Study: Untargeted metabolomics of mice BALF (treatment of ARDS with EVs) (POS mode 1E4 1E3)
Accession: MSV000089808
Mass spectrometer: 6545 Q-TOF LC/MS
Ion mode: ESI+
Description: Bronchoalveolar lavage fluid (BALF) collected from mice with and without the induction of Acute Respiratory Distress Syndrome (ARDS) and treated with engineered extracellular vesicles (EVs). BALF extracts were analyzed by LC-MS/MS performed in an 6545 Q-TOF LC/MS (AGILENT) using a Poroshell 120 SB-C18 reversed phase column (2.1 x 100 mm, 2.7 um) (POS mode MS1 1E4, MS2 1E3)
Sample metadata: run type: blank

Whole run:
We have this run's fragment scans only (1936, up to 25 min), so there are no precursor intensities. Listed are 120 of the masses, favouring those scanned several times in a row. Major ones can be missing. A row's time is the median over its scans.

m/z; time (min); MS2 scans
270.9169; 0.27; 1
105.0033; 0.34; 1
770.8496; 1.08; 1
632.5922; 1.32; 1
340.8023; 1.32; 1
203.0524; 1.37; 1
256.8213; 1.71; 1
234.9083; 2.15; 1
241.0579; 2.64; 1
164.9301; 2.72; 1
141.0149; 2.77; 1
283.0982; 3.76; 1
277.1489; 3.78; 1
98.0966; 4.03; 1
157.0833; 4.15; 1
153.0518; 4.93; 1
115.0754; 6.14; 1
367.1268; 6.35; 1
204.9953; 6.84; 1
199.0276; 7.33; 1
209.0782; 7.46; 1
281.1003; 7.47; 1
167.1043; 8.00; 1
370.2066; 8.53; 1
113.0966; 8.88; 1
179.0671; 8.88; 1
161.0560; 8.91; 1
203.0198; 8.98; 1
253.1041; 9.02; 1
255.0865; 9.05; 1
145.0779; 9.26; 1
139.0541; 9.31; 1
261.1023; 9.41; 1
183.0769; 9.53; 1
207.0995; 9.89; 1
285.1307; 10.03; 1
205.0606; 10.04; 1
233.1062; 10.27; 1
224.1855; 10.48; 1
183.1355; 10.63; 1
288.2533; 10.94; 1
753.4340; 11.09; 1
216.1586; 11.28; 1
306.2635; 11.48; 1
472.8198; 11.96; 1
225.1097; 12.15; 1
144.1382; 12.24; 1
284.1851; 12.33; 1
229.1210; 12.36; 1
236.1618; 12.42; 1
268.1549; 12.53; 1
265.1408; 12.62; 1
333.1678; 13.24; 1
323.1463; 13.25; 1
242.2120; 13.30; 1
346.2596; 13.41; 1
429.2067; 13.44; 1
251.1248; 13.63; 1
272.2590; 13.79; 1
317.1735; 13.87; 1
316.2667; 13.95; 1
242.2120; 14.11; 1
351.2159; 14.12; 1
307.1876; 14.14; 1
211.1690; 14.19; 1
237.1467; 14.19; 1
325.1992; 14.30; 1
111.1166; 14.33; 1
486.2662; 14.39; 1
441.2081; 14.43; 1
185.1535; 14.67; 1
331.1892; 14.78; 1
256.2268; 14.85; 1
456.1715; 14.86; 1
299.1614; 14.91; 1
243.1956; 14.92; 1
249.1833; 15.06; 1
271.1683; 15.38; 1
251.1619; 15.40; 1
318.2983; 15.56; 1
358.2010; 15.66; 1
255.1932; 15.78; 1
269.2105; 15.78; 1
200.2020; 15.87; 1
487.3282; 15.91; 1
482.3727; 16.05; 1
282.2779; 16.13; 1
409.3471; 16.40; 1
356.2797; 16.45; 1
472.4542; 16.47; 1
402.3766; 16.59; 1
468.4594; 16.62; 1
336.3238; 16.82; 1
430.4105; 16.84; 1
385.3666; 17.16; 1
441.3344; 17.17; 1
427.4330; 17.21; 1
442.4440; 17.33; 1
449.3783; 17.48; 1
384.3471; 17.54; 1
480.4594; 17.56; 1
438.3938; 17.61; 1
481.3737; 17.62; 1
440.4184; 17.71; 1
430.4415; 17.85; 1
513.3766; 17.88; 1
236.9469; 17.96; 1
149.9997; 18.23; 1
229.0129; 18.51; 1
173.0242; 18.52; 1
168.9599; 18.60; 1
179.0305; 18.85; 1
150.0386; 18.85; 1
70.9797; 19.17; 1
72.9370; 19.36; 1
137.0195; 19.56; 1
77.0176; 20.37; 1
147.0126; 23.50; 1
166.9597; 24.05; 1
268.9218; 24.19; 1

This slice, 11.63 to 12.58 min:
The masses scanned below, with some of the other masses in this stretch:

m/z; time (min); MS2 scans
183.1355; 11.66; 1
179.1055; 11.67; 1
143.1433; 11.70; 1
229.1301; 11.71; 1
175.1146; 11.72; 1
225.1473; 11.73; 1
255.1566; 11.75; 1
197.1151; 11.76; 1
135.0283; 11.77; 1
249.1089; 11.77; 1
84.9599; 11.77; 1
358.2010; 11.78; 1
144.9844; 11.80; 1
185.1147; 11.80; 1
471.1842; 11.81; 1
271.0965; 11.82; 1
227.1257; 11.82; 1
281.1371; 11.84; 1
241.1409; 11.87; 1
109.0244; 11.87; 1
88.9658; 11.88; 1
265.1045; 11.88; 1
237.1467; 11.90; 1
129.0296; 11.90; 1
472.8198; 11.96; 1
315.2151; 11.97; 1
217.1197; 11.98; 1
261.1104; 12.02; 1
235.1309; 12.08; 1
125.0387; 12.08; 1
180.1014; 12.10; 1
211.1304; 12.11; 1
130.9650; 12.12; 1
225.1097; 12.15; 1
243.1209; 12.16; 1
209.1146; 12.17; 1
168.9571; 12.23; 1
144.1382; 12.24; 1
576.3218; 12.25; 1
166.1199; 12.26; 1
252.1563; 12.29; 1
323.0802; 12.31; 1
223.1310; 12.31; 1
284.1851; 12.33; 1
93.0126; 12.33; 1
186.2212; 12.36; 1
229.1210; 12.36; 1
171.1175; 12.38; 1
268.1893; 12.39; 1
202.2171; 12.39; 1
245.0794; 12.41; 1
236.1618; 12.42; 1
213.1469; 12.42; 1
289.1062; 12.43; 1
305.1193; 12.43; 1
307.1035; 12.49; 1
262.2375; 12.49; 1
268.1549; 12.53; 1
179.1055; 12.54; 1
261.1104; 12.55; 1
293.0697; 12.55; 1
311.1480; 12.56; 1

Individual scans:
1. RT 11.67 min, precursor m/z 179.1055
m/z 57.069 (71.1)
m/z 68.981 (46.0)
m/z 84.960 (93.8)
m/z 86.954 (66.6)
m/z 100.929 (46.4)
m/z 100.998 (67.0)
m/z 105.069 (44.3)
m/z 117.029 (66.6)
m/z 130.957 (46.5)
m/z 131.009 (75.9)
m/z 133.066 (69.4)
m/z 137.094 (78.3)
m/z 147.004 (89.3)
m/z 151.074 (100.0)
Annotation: Mass differences fit C2H4 to 151.074, C2H2O to 137.094. No confident formula. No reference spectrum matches.

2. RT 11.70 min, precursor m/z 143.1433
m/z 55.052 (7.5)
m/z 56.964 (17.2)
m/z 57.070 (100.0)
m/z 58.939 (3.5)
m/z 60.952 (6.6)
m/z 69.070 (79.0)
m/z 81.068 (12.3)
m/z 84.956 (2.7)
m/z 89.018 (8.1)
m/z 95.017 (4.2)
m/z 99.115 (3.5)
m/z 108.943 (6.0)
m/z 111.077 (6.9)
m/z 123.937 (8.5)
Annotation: Likely formula C9H18O ([M+H]+, ion C9H19O+).
Peak assignments:
69.070 = C5H9+
57.070 = C4H9+
Chance of each structure for C9H18O [M+H]+:
nonanal, CCCCCCCCC=O (0.36)
3,5,5-Trimethylhexanal, CC(CC=O)CC(C)(C)C (0.25)
6-methyloctanal, CCC(C)CCCCC=O (0.07)
2-Methyloctanal, CCCCCCC(C)C=O (0.04)
other (0.28)

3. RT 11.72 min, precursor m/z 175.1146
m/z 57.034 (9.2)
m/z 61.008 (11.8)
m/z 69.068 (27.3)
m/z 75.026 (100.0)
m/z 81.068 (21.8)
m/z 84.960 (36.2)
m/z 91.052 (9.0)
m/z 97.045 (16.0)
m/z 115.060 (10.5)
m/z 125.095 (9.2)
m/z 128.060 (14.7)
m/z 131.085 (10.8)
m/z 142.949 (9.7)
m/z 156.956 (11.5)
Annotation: No confident formula. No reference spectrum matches.

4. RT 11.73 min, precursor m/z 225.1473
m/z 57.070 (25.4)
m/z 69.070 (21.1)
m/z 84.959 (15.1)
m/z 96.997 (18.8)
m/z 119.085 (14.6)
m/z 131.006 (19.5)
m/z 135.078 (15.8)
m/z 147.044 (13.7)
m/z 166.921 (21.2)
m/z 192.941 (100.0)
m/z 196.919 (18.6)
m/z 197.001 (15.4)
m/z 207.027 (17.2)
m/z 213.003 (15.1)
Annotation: No confident formula. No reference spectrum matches.

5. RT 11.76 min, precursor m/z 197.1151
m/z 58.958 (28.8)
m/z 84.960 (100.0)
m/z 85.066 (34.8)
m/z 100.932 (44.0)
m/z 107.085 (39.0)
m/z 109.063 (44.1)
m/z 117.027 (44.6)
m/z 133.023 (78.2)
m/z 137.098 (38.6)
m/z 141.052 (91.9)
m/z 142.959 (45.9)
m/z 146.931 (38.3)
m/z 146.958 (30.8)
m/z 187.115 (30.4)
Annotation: Mass differences fit C4H8 to 141.052. No confident formula. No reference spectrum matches.

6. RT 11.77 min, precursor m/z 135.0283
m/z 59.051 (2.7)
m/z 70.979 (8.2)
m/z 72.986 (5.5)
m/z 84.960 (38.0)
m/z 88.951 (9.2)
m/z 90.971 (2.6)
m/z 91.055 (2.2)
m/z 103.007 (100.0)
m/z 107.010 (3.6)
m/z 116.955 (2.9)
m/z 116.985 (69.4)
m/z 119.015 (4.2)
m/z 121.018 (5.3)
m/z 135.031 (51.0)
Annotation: Likely inorganic or metal-containing ion.

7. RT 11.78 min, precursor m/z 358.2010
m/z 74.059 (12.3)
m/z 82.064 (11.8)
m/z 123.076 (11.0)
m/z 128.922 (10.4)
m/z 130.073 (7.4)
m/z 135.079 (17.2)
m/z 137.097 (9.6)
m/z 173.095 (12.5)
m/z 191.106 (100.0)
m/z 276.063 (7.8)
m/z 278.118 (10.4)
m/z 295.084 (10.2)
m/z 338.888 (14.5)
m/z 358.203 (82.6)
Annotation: Best ion formula, uncertain: C21H28NO4+.
Peak assignments:
358.203 = C21H28NO4+ precursor
278.118 = C18H16NO2+
191.106 = C12H15O2+
173.095 = C12H13O+
137.097 = C9H13O+
82.064 = C5H8N+
74.059 = C3H8NO+

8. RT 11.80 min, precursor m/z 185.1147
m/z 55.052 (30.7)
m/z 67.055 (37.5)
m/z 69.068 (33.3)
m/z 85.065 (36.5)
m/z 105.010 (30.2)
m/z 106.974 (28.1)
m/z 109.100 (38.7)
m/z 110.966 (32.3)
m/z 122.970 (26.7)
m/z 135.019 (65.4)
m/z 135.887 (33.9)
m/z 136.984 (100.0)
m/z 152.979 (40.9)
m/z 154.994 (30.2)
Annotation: No confident formula. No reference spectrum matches.

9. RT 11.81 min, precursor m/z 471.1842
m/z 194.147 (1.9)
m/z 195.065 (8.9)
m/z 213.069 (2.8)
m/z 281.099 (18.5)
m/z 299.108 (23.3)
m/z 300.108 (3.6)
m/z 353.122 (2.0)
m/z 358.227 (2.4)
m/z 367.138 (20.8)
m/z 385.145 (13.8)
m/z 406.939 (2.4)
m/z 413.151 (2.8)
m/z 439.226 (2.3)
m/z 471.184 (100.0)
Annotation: [M+Na]+ of C20H32O11, probably CC(O)CC(=O)OC(C)CC(=O)OC(C)CC(=O)OC(C)CC(=O)OC(C)CC(=O)O. Likely class: Carboxylic acids and derivatives.
Peak assignments:
471.184 = C20H32NaO11+ precursor
385.145 = C16H26NaO9+
299.108 = C12H20NaO7+
Chance of each structure for C20H32O11 [M+Na]+:
CC(O)CC(=O)OC(C)CC(=O)OC(C)CC(=O)OC(C)CC(=O)OC(C)CC(=O)O (0.75)
other (0.25)

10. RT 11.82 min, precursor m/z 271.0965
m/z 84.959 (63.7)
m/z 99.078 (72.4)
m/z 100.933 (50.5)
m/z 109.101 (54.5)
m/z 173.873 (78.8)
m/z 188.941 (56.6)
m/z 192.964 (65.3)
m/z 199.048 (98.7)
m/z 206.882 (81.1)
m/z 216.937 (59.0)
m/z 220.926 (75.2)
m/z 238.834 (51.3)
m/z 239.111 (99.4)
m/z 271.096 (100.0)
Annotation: No confident formula. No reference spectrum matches.

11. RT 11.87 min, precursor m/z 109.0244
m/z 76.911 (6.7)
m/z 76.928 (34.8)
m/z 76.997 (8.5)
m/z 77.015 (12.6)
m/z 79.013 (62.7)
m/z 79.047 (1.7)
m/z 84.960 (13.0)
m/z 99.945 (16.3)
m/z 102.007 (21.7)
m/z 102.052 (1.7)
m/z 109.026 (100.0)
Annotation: Mass differences fit CH2O to 79.013, CH4O to 76.997. No confident formula. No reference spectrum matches.

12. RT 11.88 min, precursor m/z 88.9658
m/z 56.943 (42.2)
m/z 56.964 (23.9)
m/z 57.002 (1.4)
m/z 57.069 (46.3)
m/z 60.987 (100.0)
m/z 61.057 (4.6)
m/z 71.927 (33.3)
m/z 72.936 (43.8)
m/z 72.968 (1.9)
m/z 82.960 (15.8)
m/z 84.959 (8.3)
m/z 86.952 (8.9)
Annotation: Likely inorganic or metal-containing ion.

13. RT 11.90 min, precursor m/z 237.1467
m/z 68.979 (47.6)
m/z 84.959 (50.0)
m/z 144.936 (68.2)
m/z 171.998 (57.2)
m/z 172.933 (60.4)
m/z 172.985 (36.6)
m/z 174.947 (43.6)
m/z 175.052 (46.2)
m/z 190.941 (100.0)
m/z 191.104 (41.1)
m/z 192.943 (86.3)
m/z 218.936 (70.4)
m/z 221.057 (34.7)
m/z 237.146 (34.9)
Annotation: Mass differences fit C2H6O to 191.104. No confident formula. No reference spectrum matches.

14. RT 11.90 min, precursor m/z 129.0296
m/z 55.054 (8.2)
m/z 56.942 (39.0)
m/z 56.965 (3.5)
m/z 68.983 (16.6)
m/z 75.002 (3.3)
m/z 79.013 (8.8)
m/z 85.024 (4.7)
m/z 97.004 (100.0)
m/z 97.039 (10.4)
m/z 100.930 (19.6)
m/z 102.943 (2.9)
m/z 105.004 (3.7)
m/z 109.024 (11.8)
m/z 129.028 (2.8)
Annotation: Mass differences fit HF to 109.024, CH4O to 97.004. No confident formula. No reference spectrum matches.

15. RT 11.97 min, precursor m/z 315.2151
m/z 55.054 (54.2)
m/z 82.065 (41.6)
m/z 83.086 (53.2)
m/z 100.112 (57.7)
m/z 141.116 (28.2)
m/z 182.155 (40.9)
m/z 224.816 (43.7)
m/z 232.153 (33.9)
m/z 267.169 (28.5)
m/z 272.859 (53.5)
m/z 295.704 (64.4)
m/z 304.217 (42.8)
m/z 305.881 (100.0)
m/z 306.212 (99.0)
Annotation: No confident formula. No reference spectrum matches.

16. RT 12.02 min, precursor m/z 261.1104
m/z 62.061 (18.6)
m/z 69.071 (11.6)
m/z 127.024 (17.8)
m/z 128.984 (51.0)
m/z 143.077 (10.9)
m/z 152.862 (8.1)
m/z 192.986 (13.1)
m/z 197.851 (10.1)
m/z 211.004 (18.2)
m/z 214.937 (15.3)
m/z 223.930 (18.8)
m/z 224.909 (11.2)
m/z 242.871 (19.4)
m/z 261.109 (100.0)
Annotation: No confident formula. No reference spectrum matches.

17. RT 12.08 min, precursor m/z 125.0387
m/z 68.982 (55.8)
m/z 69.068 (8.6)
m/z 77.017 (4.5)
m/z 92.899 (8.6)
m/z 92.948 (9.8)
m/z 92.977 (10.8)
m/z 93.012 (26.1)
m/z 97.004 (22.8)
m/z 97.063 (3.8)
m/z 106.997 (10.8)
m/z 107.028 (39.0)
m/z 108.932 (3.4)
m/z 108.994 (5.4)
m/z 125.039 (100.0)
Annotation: Likely aluminium adduct ion: AlC2H10O4+.

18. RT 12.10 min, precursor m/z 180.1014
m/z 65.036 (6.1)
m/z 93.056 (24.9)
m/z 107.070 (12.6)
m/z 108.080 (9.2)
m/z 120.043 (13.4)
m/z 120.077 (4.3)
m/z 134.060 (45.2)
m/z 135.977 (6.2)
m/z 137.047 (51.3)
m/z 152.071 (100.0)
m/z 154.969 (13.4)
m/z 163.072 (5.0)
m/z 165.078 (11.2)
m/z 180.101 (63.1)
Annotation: [M+H]+ of C10H13NO2; best candidate, uncertain: ethyl 4-(methylamino)benzoate, CCOC(=O)c1ccc(NC)cc1. Likely class: Benzene and substituted derivatives.
Peak assignments:
180.101 = C10H14NO2+ precursor
152.071 = C8H10NO2+
134.060 = C8H8NO+
120.043 = C7H6NO+
108.080 = C7H10N+
Chance of each structure for C10H13NO2 [M+H]+:
ethyl 4-(methylamino)benzoate, CCOC(=O)c1ccc(NC)cc1 (0.51)
other (0.49)

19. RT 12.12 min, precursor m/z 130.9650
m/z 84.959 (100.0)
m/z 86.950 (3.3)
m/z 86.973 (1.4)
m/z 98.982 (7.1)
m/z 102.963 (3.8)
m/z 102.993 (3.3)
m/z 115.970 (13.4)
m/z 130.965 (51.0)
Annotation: Likely inorganic or metal-containing ion. This scan alone may not settle the call.

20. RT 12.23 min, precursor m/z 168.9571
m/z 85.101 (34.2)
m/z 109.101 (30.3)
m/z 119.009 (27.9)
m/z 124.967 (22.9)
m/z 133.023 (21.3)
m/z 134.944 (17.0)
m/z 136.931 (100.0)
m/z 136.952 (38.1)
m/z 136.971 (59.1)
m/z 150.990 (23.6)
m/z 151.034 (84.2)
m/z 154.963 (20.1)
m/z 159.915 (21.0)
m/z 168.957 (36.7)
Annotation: Mass differences fit CH4O to 136.931, CO2 to 124.967. No confident formula. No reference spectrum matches.

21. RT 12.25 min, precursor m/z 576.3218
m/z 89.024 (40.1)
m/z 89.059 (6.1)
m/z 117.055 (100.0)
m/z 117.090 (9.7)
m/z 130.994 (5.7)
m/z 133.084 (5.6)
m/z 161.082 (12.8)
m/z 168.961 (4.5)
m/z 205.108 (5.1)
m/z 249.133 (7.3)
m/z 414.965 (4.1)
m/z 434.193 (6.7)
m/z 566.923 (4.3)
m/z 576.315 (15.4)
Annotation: Best ion formula, uncertain: C24H50NO14+.
Peak assignments:
249.133 = C11H21O6+
205.108 = C9H17O5+
161.082 = C7H13O4+
117.090 = C6H13O2+
117.055 = C5H9O3+
89.059 = C4H9O2+
89.024 = C3H5O3+
Chance of each structure for C24H46O14 [M+NH4]+:
O=C(O)CCOCCOCCOCCOCCOCCOCCOCCOCCOCCOCCC(=O)O (0.48)
other (0.52)

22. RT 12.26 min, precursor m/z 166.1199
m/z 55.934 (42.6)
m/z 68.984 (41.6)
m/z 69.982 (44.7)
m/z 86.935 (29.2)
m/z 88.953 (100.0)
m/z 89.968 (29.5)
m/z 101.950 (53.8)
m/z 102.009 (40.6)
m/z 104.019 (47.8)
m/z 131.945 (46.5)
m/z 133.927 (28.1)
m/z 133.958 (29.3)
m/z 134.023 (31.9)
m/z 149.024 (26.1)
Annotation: The ion is C8H17NNaO+. Another ion of the same compound would help confirm this. Much of the strong signal is not assigned to this ion.

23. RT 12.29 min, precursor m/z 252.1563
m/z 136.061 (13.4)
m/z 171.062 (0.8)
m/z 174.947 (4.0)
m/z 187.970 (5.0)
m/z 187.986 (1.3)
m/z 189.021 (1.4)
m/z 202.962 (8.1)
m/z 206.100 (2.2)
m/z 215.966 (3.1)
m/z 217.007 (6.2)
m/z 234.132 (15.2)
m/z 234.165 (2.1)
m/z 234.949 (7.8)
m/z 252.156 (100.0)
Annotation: The ion is C12H23NNaO3+. Another ion of the same compound would help confirm this.

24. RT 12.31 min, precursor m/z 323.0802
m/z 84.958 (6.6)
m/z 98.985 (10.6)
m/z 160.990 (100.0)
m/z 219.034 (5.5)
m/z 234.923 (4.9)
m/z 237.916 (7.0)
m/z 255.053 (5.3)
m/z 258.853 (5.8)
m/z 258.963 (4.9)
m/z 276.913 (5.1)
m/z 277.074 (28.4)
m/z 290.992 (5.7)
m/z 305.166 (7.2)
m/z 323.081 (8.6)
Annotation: Mass differences fit CH2O2 to 277.074. Formula candidates: C15H16ClN2O4+, score 0.41. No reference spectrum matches.

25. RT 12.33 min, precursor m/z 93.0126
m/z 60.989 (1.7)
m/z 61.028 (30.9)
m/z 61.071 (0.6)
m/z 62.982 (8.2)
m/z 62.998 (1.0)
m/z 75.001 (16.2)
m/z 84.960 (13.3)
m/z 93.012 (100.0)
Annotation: Mass differences fit H2O to 75.001. No confident formula. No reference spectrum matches.

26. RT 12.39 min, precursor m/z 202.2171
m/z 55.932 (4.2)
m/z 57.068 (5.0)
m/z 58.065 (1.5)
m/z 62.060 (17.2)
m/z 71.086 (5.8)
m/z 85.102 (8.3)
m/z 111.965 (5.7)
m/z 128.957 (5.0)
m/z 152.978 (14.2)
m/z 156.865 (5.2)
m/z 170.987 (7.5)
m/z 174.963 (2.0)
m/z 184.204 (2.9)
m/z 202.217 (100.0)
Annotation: Likely formula C12H27NO ([M+H]+, ion C12H28NO+).

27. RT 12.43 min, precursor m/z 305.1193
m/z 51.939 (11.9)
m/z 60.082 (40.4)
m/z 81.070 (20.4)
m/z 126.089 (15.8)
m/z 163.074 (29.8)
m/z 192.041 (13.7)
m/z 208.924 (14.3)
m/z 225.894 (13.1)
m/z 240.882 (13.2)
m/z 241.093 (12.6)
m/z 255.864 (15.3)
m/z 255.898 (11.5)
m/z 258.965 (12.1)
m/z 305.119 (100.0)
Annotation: No confident formula. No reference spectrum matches.

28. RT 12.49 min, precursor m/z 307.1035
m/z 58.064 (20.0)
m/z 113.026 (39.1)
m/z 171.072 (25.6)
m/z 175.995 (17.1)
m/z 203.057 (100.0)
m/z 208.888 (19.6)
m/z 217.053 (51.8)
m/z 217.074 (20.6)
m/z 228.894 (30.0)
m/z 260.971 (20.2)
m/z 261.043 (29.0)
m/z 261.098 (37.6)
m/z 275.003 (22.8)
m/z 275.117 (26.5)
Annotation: Mass differences fit CH2O2 to 261.098. No confident formula. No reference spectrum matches.

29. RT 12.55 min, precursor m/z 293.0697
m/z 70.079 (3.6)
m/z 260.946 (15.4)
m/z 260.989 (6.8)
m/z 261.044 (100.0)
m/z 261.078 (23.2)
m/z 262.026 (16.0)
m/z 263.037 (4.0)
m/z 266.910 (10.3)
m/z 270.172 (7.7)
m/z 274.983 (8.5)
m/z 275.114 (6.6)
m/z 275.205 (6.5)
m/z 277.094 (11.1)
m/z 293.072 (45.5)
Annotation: Best ion formula, uncertain: C12H13N4O3S+. This scan alone may not settle the call.
Peak assignments:
293.072 = C12H13N4O3S+ precursor
262.026 = C11H8N3O3S+
261.044 = C11H9N4O2S+

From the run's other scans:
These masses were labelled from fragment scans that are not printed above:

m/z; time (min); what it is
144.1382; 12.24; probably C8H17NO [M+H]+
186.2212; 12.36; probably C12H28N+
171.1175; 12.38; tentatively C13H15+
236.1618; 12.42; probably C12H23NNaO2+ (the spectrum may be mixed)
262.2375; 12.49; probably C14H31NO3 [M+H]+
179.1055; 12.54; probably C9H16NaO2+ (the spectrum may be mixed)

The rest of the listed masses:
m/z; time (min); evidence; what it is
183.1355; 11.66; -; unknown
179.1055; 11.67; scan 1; unknown
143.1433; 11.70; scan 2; probably C9H18O [M+H]+
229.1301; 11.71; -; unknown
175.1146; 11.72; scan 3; unknown
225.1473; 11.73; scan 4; unknown
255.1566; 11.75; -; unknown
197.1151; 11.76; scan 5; unknown
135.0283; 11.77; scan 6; probably an inorganic or metal-containing ion
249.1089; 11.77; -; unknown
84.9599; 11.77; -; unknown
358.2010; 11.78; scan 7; tentatively C21H28NO4+
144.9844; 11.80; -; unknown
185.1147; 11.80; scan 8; unknown
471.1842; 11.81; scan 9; likely CC(O)CC(=O)OC(C)CC(=O)OC(C)CC(=O)OC(C)CC(=O)OC(C)CC(=O)O, C20H32O11 [M+Na]+
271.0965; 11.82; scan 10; unknown
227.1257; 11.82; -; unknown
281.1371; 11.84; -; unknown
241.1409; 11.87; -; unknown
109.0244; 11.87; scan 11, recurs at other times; unknown (perhaps background, or a peak's tail)
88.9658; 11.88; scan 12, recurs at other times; probably an inorganic or metal-containing ion (perhaps background, or a peak's tail)
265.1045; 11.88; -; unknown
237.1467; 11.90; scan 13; unknown
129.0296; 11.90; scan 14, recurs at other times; unknown (perhaps background, or a peak's tail)
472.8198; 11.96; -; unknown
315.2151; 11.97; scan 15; unknown
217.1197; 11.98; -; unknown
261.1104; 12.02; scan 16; unknown
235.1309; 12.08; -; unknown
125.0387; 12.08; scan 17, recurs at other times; probably an aluminium adduct ion (perhaps background, or a peak's tail)
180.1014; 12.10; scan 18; tentatively ethyl 4-(methylamino)benzoate, C10H13NO2 [M+H]+
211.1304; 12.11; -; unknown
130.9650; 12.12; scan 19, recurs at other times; probably an inorganic or metal-containing ion (perhaps background, or a peak's tail)
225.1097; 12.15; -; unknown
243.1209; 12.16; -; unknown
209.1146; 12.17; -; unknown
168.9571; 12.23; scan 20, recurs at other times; unknown (perhaps background, or a peak's tail)
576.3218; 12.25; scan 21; tentatively C24H50NO14+
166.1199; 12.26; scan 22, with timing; probably [M+Na]+ of the molecule that gives 144.1382 (C8H17NO)
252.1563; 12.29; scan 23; probably C12H23NNaO3+
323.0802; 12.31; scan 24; unknown
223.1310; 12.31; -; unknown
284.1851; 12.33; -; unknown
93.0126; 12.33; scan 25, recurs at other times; unknown (perhaps background, or a peak's tail)
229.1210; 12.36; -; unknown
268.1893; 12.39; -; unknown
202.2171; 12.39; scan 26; probably C12H27NO [M+H]+
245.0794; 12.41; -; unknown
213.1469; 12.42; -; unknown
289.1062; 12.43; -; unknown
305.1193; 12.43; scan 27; unknown
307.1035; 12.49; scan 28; unknown
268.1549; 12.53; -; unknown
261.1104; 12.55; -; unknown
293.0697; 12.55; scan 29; tentatively C12H13N4O3S+
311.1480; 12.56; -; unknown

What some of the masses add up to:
- At 12.24 min, 2 masses probably come from one molecule, C8H17NO: 144.1382 [M+H]+ and 166.1199 [M+Na]+.